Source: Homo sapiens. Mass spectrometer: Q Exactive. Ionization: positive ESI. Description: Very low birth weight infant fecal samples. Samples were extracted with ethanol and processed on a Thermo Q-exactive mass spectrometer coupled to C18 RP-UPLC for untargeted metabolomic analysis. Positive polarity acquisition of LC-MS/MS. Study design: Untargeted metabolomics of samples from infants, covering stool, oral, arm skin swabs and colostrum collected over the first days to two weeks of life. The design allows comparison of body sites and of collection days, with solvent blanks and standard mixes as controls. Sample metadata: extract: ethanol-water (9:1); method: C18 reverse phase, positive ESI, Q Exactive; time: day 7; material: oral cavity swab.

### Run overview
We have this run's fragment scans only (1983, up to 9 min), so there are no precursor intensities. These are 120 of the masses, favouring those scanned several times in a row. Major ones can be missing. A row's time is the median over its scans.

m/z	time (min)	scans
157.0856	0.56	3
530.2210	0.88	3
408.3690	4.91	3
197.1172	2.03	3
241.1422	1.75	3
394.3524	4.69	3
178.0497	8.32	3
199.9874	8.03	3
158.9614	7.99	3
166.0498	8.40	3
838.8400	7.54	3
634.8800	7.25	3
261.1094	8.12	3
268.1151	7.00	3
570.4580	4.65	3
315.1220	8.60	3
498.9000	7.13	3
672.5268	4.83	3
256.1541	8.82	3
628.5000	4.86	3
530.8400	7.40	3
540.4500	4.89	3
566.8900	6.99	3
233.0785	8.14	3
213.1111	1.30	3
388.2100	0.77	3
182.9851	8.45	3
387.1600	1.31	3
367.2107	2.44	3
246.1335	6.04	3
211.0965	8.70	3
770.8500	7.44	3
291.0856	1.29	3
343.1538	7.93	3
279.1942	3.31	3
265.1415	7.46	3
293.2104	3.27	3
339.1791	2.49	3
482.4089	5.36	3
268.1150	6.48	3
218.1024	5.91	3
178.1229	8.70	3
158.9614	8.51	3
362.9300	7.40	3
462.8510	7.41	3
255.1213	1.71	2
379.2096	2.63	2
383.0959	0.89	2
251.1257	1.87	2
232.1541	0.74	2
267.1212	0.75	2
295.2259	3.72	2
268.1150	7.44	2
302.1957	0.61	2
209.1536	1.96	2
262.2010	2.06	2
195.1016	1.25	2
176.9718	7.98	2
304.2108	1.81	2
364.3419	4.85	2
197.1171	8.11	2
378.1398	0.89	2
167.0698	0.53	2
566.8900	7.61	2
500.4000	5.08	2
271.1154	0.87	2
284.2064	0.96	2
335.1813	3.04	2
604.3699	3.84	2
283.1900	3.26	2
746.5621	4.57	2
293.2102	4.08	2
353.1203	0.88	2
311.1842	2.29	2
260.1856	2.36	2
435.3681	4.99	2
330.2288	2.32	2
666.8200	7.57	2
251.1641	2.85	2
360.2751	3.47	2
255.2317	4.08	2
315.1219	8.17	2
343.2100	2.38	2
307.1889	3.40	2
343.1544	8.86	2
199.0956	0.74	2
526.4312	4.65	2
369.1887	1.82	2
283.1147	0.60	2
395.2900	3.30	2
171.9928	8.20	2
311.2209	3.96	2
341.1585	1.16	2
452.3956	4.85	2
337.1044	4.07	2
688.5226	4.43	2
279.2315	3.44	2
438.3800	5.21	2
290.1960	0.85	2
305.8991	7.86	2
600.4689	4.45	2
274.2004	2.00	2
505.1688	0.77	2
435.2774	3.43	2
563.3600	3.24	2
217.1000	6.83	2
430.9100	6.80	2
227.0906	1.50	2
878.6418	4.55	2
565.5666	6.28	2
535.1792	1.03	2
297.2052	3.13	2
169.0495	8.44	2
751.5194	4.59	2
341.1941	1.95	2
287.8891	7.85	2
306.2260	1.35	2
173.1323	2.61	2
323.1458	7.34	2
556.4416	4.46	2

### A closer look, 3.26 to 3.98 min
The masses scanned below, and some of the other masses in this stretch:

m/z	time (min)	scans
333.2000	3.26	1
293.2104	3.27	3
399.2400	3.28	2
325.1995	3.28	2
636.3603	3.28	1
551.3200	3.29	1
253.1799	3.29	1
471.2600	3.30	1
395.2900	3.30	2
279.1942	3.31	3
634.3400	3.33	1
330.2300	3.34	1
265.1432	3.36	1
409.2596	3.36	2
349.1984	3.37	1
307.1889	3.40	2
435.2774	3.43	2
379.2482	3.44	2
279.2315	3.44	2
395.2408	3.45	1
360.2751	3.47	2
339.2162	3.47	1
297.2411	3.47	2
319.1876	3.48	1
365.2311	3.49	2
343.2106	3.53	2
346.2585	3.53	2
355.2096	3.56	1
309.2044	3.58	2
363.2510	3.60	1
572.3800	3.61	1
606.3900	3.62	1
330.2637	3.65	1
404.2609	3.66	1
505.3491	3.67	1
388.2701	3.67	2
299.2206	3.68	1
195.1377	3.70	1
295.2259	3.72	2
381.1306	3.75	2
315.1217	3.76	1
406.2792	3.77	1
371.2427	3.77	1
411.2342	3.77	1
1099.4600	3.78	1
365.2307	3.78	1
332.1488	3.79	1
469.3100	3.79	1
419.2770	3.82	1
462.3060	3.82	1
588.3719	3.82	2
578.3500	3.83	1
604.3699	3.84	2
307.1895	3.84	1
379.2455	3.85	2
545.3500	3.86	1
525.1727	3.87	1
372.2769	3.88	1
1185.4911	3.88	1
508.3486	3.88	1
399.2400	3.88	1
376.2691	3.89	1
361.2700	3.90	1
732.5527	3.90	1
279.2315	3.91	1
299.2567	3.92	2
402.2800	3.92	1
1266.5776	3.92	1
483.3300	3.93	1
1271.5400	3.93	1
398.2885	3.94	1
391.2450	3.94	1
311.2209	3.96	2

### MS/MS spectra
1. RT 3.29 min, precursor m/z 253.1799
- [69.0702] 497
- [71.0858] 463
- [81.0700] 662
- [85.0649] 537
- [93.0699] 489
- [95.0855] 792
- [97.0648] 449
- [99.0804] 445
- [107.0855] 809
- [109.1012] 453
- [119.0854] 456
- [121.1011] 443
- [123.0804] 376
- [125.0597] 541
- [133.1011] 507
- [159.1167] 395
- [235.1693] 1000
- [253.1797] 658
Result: Ion formula C15H25O3+; adduct and structure open. (p = 1.00).
Peak assignments: 69.0702 C5H9+ (loss of C10H16O3) | 71.0858 C5H11+ (loss of C10H14O3) | 81.0700 C6H9+ (loss of C9H16O3) | 85.0649 C5H9O+ (loss of C10H16O2) | 93.0699 C7H9+ (loss of C8H16O3) | 95.0855 C7H11+ (loss of C8H14O3) | 97.0648 C6H9O+ (loss of C9H16O2) | 99.0804 C6H11O+ (loss of C9H14O2) | 107.0855 C8H11+ (loss of C7H14O3) | 109.1012 C8H13+ (loss of C7H12O3) | 119.0854 C9H11+ (loss of C6H14O3) | 125.0597 C7H9O2+ (loss of C8H16O) | 159.1167 C12H15+ | 235.1693 C15H23O2+ (loss of H2O) | 253.1797 precursor

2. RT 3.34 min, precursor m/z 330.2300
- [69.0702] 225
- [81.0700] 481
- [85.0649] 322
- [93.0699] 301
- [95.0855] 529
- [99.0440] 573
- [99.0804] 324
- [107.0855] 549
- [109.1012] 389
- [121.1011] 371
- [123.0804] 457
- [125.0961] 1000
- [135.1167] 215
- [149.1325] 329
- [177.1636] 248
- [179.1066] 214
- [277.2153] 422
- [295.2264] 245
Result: Fragments with one fitting formula: 149.1325 C11H17+, 135.1167 C10H15+, 109.1012 C8H13+, 107.0855 C8H11+, 95.0855 C7H11+, 93.0699 C7H9+, 85.0649 C5H9O+, 81.0700 C6H9+, 69.0702 C5H9+. Candidate ion formulas, none certain: C16H33N3O2P+, score 0.28.

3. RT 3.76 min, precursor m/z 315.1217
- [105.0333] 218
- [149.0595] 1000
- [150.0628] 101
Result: Likely Diethylene glycol dibenzoate, O=C(OCCOCCOC(=O)c1ccccc1)c1ccccc1 (C18H18O5, [M+H]+). (p = 0.84).
Structure candidates for C18H18O5 [M+H]+, most likely first: Diethylene glycol dibenzoate, O=C(OCCOCCOC(=O)c1ccccc1)c1ccccc1, p=84% | not listed, p=16%
Peak assignments: 105.0333 C7H5O+ benzoyl | 149.0595 C9H9O2+ (piece *CCOC(=O)c1ccccc1)

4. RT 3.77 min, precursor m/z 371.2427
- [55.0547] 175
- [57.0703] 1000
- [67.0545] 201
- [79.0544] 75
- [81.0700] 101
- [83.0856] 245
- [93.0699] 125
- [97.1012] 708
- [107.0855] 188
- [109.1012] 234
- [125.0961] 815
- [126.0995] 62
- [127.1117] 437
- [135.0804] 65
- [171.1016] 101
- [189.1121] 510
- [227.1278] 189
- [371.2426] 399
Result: Ion formula probably C20H35O6+. (p = 0.88).
Peak assignments: 55.0547 C4H7+ | 57.0703 C4H9+ | 67.0545 C5H7+ | 79.0544 C6H7+ | 81.0700 C6H9+ | 83.0856 C6H11+ | 93.0699 C7H9+ | 97.1012 C7H13+ | 107.0855 C8H11+ | 109.1012 C8H13+ | 127.1117 C8H15O+ | 171.1016 C9H15O3+ | 189.1121 C9H17O4+ (loss of C11H18O2) | 227.1278 C12H19O4+ (loss of C8H16O2) | 371.2426 precursor

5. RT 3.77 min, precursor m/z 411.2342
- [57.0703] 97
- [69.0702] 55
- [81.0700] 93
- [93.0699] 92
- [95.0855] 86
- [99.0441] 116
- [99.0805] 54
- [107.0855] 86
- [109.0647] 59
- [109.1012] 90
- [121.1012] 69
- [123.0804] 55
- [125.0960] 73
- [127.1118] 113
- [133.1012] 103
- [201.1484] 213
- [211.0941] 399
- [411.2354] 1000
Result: Ion formula probably C20H36NaO7+.
Peak assignments: 57.0703 C4H9+ | 69.0702 C5H9+ | 81.0700 C6H9+ | 93.0699 C7H9+ | 95.0855 C7H11+ | 99.0441 C5H7O2+ | 99.0805 C6H11O+ | 107.0855 C8H11+ | 109.0647 C7H9O+ | 109.1012 C8H13+ | 127.1118 C8H15O+ | 201.1484 C11H21O3+ | 211.0941 C9H16NaO4+ | 411.2354 precursor

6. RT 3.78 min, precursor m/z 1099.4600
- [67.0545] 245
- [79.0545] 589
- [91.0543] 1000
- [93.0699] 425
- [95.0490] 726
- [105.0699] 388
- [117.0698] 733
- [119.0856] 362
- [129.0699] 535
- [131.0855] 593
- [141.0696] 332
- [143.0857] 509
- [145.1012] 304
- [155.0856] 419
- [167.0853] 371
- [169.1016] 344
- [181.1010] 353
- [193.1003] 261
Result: Fragments with one fitting formula: 169.1016 C13H13+, 155.0856 C12H11+, 145.1012 C11H13+, 143.0857 C11H11+, 141.0696 C11H9+, 131.0855 C10H11+, 129.0699 C10H9+, 119.0856 C9H11+, 117.0698 C9H9+, 105.0699 C8H9+, 93.0699 C7H9+, 91.0543 C7H7+, 79.0545 C6H7+, 67.0545 C5H7+.

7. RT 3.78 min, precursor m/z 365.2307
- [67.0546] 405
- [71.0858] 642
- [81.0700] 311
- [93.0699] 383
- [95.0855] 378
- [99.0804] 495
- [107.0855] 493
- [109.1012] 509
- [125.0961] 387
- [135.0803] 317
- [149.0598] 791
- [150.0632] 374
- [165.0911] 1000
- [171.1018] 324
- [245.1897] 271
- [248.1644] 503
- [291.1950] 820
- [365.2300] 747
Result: Ion formula probably C21H33O5+. This scan alone may not settle the call. (p = 0.70).
Peak assignments: 67.0546 C5H7+ | 71.0858 C5H11+ | 81.0700 C6H9+ | 93.0699 C7H9+ | 95.0855 C7H11+ | 99.0804 C6H11O+ | 107.0855 C8H11+ | 109.1012 C8H13+ | 149.0598 C9H9O2+ | 165.0911 C10H13O2+ | 171.1018 C9H15O3+ (loss of C12H18O2) | 245.1897 C17H25O+ (loss of C4H8O4) | 291.1950 C18H27O3+ (loss of C3H6O2) | 365.2300 precursor

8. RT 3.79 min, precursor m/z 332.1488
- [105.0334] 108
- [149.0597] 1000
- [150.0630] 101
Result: Comes out with scan 3, and the two masses fit one molecule, C18H18O5, as [M+H]+ there and [M+NH4]+ here. Tentatively Diethylene glycol dibenzoate, O=C(OCCOCCOC(=O)c1ccccc1)c1ccccc1 (C18H18O5, [M+NH4]+). (p = 0.70).
Structure candidates for C18H18O5 [M+NH4]+, most likely first: Diethylene glycol dibenzoate, O=C(OCCOCCOC(=O)c1ccccc1)c1ccccc1, p=70% | not listed, p=30%
Peak assignments: 105.0334 C7H5O+ | 149.0597 C9H9O2+ (loss of C9H13NO3)

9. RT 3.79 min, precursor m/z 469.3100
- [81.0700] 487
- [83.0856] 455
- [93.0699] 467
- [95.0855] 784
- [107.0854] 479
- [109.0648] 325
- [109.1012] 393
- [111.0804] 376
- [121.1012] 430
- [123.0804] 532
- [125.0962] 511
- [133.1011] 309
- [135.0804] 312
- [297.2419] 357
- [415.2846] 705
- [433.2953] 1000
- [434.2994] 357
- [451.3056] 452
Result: Fragments with one fitting formula: 109.1012 C8H13+, 109.0648 C7H9O+, 107.0854 C8H11+, 95.0855 C7H11+, 93.0699 C7H9+, 83.0856 C6H11+, 81.0700 C6H9+.

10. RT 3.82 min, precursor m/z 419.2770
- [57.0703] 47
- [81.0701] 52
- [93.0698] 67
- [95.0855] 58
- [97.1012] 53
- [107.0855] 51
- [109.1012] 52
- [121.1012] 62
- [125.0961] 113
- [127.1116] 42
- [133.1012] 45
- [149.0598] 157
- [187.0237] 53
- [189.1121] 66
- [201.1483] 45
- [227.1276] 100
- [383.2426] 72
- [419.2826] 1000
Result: Candidate ion formulas, none certain: C25H39O5+, score 0.66; C20H39N2O7+, score 0.09. Under C25H39O5+: assigned ions: 227.1276 C12H19O4+, 201.1483 C11H21O3+, 189.1121 C9H17O4+, 149.0598 C9H9O2+, 127.1116 C8H15O+, 109.1012 C8H13+, 107.0855 C8H11+, 97.1012 C7H13+, 95.0855 C7H11+, 93.0698 C7H9+, 81.0701 C6H9+, 57.0703 C4H9+.

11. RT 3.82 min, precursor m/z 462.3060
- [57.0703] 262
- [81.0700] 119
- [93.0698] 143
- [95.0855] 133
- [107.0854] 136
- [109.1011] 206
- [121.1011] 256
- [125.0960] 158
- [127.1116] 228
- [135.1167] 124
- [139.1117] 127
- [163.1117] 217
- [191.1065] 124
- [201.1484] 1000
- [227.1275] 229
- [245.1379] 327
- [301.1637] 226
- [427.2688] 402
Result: Ion C23H44NO8+, likely [M+NH4]+ of C23H40O8; structure open. (p = 0.82).
Peak assignments: 57.0703 C4H9+ | 81.0700 C6H9+ | 93.0698 C7H9+ | 95.0855 C7H11+ | 107.0854 C8H11+ | 109.1011 C8H13+ | 127.1116 C8H15O+ | 135.1167 C10H15+ | 139.1117 C9H15O+ | 163.1117 C11H15O+ | 191.1065 C12H15O2+ | 201.1484 C11H21O3+ | 227.1275 C12H19O4+ | 245.1379 C12H21O5+ | 301.1637 C15H25O6+ (loss of C8H19NO2) | 427.2688 C23H39O7+ (loss of H2O + NH3)

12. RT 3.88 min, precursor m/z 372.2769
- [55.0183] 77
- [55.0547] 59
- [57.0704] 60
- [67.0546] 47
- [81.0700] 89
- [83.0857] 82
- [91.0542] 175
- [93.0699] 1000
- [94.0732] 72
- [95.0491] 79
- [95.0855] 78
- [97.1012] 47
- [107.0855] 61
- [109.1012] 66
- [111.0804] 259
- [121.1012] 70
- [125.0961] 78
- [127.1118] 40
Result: Ion C20H38NO5+, likely [M+NH4]+ of C20H34O5; structure open. (p = 0.85).
Peak assignments: 55.0183 C3H3O+ | 55.0547 C4H7+ | 57.0704 C4H9+ | 67.0546 C5H7+ | 81.0700 C6H9+ | 83.0857 C6H11+ | 91.0542 C7H7+ | 93.0699 C7H9+ | 95.0491 C6H7O+ | 95.0855 C7H11+ | 97.1012 C7H13+ | 107.0855 C8H11+ | 109.1012 C8H13+ | 111.0804 C7H11O+ | 127.1118 C8H15O+

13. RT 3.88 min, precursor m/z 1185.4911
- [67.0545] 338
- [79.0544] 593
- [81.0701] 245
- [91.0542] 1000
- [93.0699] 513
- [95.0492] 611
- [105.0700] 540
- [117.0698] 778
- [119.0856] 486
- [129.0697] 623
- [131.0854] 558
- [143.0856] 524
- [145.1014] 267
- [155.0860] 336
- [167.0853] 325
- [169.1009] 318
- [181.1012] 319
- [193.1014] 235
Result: Fragments with one fitting formula: 169.1009 C13H13+, 155.0860 C12H11+, 145.1014 C11H13+, 143.0856 C11H11+, 131.0854 C10H11+, 129.0697 C10H9+, 119.0856 C9H11+, 117.0698 C9H9+, 105.0700 C8H9+, 95.0492 C6H7O+, 93.0699 C7H9+, 91.0542 C7H7+, 81.0701 C6H9+, 79.0544 C6H7+, 67.0545 C5H7+.

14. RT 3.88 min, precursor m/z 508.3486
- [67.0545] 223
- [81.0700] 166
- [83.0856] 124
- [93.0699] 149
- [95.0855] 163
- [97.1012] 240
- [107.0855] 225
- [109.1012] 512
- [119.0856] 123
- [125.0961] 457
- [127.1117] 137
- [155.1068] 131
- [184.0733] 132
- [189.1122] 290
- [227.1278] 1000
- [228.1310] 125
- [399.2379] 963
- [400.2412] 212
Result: Ion formula probably C25H50NO9+. (p = 0.59).
Peak assignments: 67.0545 C5H7+ | 81.0700 C6H9+ | 83.0856 C6H11+ | 93.0699 C7H9+ | 95.0855 C7H11+ | 97.1012 C7H13+ | 107.0855 C8H11+ | 109.1012 C8H13+ | 119.0856 C9H11+ | 127.1117 C8H15O+ | 155.1068 C9H15O2+ | 189.1122 C9H17O4+ | 227.1278 C12H19O4+

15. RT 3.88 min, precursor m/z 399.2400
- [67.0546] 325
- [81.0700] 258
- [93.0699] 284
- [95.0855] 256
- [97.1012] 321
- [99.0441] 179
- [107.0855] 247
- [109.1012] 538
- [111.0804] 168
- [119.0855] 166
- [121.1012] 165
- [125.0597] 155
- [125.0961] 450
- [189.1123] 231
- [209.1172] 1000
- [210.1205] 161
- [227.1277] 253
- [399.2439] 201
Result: Ion formula probably C21H35O7+. This scan alone may not settle the call. (p = 0.62).
Peak assignments: 67.0546 C5H7+ | 81.0700 C6H9+ | 93.0699 C7H9+ | 95.0855 C7H11+ | 97.1012 C7H13+ | 99.0441 C5H7O2+ | 107.0855 C8H11+ | 109.1012 C8H13+ | 111.0804 C7H11O+ | 119.0855 C9H11+ | 125.0597 C7H9O2+ | 189.1123 C9H17O4+ | 209.1172 C12H17O3+ (loss of C9H18O4) | 227.1277 C12H19O4+ (loss of C9H16O3)

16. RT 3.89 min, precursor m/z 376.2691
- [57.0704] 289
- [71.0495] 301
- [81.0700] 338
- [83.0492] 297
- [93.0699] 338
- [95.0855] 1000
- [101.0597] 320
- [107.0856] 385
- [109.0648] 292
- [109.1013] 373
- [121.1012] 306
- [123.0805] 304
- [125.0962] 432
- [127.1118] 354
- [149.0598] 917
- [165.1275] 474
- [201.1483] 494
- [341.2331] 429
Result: Ion C19H38NO6+, likely [M+NH4]+ of C19H34O6; structure open. (p = 0.80).
Peak assignments: 57.0704 C4H9+ | 71.0495 C4H7O+ | 81.0700 C6H9+ | 83.0492 C5H7O+ | 93.0699 C7H9+ | 95.0855 C7H11+ | 101.0597 C5H9O2+ | 107.0856 C8H11+ | 109.0648 C7H9O+ | 109.1013 C8H13+ | 127.1118 C8H15O+ | 149.0598 C9H9O2+ | 165.1275 C11H17O+ | 201.1483 C11H21O3+ (loss of C8H17NO3) | 341.2331 C19H33O5+ (loss of H2O + NH3)

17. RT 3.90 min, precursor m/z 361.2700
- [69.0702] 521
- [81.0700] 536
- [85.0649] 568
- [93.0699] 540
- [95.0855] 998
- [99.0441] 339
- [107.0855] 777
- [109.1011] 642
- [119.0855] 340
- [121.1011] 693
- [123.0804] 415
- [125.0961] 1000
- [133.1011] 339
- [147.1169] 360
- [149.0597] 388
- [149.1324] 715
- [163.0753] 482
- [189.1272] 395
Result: Ion formula probably C18H37N2O5+. Another ion of the same compound would help confirm this. (p = 0.69).
Peak assignments: 69.0702 C5H9+ | 81.0700 C6H9+ | 85.0649 C5H9O+ | 93.0699 C7H9+ | 95.0855 C7H11+ | 99.0441 C5H7O2+ | 107.0855 C8H11+ | 109.1011 C8H13+ | 119.0855 C9H11+ | 147.1169 C11H15+ | 149.0597 C9H9O2+ | 149.1324 C11H17+ | 163.0753 C10H11O2+ | 189.1272 C13H17O+

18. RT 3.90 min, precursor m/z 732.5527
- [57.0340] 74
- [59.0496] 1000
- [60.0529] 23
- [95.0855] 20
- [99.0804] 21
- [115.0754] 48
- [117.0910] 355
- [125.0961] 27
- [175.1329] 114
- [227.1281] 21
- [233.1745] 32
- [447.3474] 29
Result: Candidate ion formulas, none certain: C40H79NO8P+, score 0.73. If right, neutral C40H78NO8P, [M+H]+. Under C40H79NO8P+: peaks explained: 175.1329 C9H19O3+, 117.0910 C6H13O2+, 115.0754 C6H11O2+, 59.0496 C3H7O+, 57.0340 C3H5O+.

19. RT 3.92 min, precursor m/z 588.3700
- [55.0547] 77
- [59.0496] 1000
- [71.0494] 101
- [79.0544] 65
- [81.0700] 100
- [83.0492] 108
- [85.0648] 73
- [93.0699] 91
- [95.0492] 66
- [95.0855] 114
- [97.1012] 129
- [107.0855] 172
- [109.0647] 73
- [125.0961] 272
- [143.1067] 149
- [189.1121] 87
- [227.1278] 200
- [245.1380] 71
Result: Ion C30H54NO10+, likely [M+NH4]+ of C30H50O10; structure open. (p = 0.87).
Peak assignments: 55.0547 C4H7+ | 59.0496 C3H7O+ | 71.0494 C4H7O+ | 79.0544 C6H7+ | 81.0700 C6H9+ | 83.0492 C5H7O+ | 85.0648 C5H9O+ | 93.0699 C7H9+ | 95.0492 C6H7O+ | 95.0855 C7H11+ | 97.1012 C7H13+ | 107.0855 C8H11+ | 109.0647 C7H9O+ | 143.1067 C8H15O2+ | 189.1121 C9H17O4+ | 227.1278 C12H19O4+ | 245.1380 C12H21O5+

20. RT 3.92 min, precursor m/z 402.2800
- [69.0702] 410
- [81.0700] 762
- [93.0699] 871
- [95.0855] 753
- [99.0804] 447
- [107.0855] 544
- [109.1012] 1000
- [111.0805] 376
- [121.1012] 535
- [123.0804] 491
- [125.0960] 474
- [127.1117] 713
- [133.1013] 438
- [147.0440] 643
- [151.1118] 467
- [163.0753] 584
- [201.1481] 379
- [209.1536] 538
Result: Fragments with one fitting formula: 151.1118 C10H15O+, 111.0805 C7H11O+, 109.1012 C8H13+, 107.0855 C8H11+, 95.0855 C7H11+, 93.0699 C7H9+, 81.0700 C6H9+, 69.0702 C5H9+.

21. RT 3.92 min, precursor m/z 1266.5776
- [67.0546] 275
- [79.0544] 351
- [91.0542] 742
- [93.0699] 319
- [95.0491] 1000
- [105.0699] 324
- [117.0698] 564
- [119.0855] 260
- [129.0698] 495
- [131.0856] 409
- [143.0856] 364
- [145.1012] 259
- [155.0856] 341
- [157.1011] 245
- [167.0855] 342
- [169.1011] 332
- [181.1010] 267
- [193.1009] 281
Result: Fragments with one fitting formula: 169.1011 C13H13+, 157.1011 C12H13+, 155.0856 C12H11+, 145.1012 C11H13+, 143.0856 C11H11+, 131.0856 C10H11+, 129.0698 C10H9+, 119.0855 C9H11+, 117.0698 C9H9+, 105.0699 C8H9+, 93.0699 C7H9+, 91.0542 C7H7+, 79.0544 C6H7+, 67.0546 C5H7+.

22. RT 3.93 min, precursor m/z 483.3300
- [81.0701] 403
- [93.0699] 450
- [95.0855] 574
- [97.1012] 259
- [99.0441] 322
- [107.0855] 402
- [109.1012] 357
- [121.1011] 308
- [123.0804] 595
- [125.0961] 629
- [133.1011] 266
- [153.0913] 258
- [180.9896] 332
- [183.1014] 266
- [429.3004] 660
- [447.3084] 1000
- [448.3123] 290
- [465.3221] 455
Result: Ion formula probably C27H47O7+. This scan alone may not settle the call. (p = 0.89).
Peak assignments: 81.0701 C6H9+ | 93.0699 C7H9+ | 95.0855 C7H11+ | 97.1012 C7H13+ | 99.0441 C5H7O2+ | 107.0855 C8H11+ | 109.1012 C8H13+ | 153.0913 C9H13O2+ | 183.1014 C10H15O3+ | 429.3004 C27H41O4+ (loss of 3 H2O) | 447.3084 C27H43O5+ (loss of 2 H2O) | 465.3221 C27H45O6+ (loss of H2O)

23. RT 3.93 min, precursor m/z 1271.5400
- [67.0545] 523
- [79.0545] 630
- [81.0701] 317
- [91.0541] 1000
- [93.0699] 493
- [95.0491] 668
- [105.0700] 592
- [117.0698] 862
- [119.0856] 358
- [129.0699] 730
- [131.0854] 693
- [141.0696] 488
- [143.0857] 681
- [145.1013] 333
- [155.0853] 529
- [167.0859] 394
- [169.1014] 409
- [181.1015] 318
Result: Fragments with one fitting formula: 169.1014 C13H13+, 155.0853 C12H11+, 145.1013 C11H13+, 143.0857 C11H11+, 141.0696 C11H9+, 131.0854 C10H11+, 129.0699 C10H9+, 119.0856 C9H11+, 117.0698 C9H9+, 105.0700 C8H9+, 93.0699 C7H9+, 91.0541 C7H7+, 81.0701 C6H9+, 79.0545 C6H7+, 67.0545 C5H7+.

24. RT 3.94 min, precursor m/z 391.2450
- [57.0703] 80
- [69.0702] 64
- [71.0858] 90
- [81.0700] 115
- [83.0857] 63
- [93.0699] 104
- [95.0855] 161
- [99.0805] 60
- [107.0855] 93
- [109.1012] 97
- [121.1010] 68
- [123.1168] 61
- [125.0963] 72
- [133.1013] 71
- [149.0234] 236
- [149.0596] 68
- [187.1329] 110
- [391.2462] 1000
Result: Ion C21H36NaO5+, likely [M+Na]+ of C21H36O5; structure open. This scan alone may not settle the call. (p = 0.88).
Peak assignments: 57.0703 C4H9+ | 69.0702 C5H9+ | 71.0858 C5H11+ | 81.0700 C6H9+ | 83.0857 C6H11+ | 93.0699 C7H9+ | 95.0855 C7H11+ | 99.0805 C6H11O+ | 107.0855 C8H11+ | 109.1012 C8H13+ | 123.1168 C9H15+ | 149.0234 C8H5O3+ | 149.0596 C9H9O2+ | 187.1329 C10H19O3+ | 391.2462 precursor

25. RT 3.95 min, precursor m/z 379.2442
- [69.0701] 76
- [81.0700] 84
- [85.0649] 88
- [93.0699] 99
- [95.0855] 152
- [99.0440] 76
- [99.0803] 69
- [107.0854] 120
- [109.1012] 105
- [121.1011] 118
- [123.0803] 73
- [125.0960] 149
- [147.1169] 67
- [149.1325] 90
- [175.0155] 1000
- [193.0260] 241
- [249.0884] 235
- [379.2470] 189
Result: Fragments with one fitting formula: 149.1325 C11H17+, 147.1169 C11H15+, 109.1012 C8H13+, 107.0854 C8H11+, 95.0855 C7H11+, 93.0699 C7H9+, 85.0649 C5H9O+, 81.0700 C6H9+, 69.0701 C5H9+.

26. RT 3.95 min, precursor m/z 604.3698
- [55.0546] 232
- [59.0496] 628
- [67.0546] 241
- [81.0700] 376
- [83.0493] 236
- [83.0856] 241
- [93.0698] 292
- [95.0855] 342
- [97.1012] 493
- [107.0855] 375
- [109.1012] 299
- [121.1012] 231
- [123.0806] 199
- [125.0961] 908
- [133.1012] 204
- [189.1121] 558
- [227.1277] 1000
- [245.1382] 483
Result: Ion formula probably C30H54NO11+.
Peak assignments: 55.0546 C4H7+ | 59.0496 C3H7O+ | 67.0546 C5H7+ | 81.0700 C6H9+ | 83.0493 C5H7O+ | 83.0856 C6H11+ | 93.0698 C7H9+ | 95.0855 C7H11+ | 97.1012 C7H13+ | 107.0855 C8H11+ | 109.1012 C8H13+ | 189.1121 C9H17O4+ | 227.1277 C12H19O4+ | 245.1382 C12H21O5+

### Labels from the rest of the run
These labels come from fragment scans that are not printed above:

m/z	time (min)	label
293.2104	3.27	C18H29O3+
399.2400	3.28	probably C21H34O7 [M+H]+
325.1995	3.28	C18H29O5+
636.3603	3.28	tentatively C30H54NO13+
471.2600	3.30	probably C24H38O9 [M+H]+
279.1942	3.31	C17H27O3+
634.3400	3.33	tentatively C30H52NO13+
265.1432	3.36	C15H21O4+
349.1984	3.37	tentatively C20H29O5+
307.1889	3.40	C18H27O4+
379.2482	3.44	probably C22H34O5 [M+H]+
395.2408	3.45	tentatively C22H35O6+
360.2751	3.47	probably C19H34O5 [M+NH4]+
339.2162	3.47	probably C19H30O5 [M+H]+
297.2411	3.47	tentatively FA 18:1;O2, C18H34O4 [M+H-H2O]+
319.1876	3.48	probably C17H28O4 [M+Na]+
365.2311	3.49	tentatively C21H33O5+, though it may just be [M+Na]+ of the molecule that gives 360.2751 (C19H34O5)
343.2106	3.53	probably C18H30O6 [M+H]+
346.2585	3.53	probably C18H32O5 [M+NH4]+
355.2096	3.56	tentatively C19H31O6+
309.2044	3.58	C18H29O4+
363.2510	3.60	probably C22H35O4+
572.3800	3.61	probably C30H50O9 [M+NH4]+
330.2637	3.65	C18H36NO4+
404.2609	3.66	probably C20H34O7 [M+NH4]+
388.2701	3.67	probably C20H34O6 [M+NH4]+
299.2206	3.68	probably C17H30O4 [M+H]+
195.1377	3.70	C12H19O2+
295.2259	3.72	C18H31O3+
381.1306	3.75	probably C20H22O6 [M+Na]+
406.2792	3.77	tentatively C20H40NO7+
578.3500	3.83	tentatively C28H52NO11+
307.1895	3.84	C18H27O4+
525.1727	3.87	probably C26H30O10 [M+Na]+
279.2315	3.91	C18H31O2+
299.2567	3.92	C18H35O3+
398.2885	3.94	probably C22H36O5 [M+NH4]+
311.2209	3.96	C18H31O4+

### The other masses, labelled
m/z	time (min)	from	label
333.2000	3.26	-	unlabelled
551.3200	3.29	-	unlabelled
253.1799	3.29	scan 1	C15H25O3+
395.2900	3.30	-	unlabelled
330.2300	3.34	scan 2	unlabelled
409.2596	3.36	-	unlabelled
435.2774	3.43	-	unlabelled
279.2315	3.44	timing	probably [M+H-2H2O]+ of the molecule that gives 297.2411 (tentatively FA 18:1;O2)
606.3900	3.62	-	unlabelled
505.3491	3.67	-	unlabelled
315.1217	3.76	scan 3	likely Diethylene glycol dibenzoate, C18H18O5 [M+H]+, usually a lab contaminant
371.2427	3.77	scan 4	tentatively C20H35O6+
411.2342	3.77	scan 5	tentatively C20H36NaO7+
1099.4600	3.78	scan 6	unlabelled
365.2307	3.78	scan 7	tentatively C21H33O5+
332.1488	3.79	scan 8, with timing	probably [M+NH4]+ of the molecule that gives 315.1217 (likely Diethylene glycol dibenzoate), usually a lab contaminant
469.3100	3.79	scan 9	unlabelled
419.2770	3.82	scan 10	unlabelled
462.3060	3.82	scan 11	probably C23H40O8 [M+NH4]+
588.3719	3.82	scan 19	probably C30H50O10 [M+NH4]+
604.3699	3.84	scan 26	tentatively C30H54NO11+
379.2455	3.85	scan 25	unlabelled
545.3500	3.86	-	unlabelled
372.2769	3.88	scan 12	probably C20H34O5 [M+NH4]+
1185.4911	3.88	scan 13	unlabelled
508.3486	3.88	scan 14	tentatively C25H50NO9+
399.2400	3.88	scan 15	tentatively C21H35O7+
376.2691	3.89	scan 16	probably C19H34O6 [M+NH4]+
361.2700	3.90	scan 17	tentatively C18H37N2O5+
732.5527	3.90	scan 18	unlabelled
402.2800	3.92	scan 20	unlabelled
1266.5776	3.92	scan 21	unlabelled
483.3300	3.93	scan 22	tentatively C27H47O7+
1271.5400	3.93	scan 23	unlabelled
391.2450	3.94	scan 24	probably C21H36O5 [M+Na]+

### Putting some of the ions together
- At 3.47 min, 2 masses probably come from one molecule, tentatively FA 18:1;O2 (C18H34O4): 297.2411 [M+H-H2O]+ and 279.2315 [M+H-2H2O]+.
- At 3.76 min, 2 masses probably come from one molecule, likely Diethylene glycol dibenzoate (C18H18O5), usually a lab contaminant: 315.1217 [M+H]+ and 332.1488 [M+NH4]+.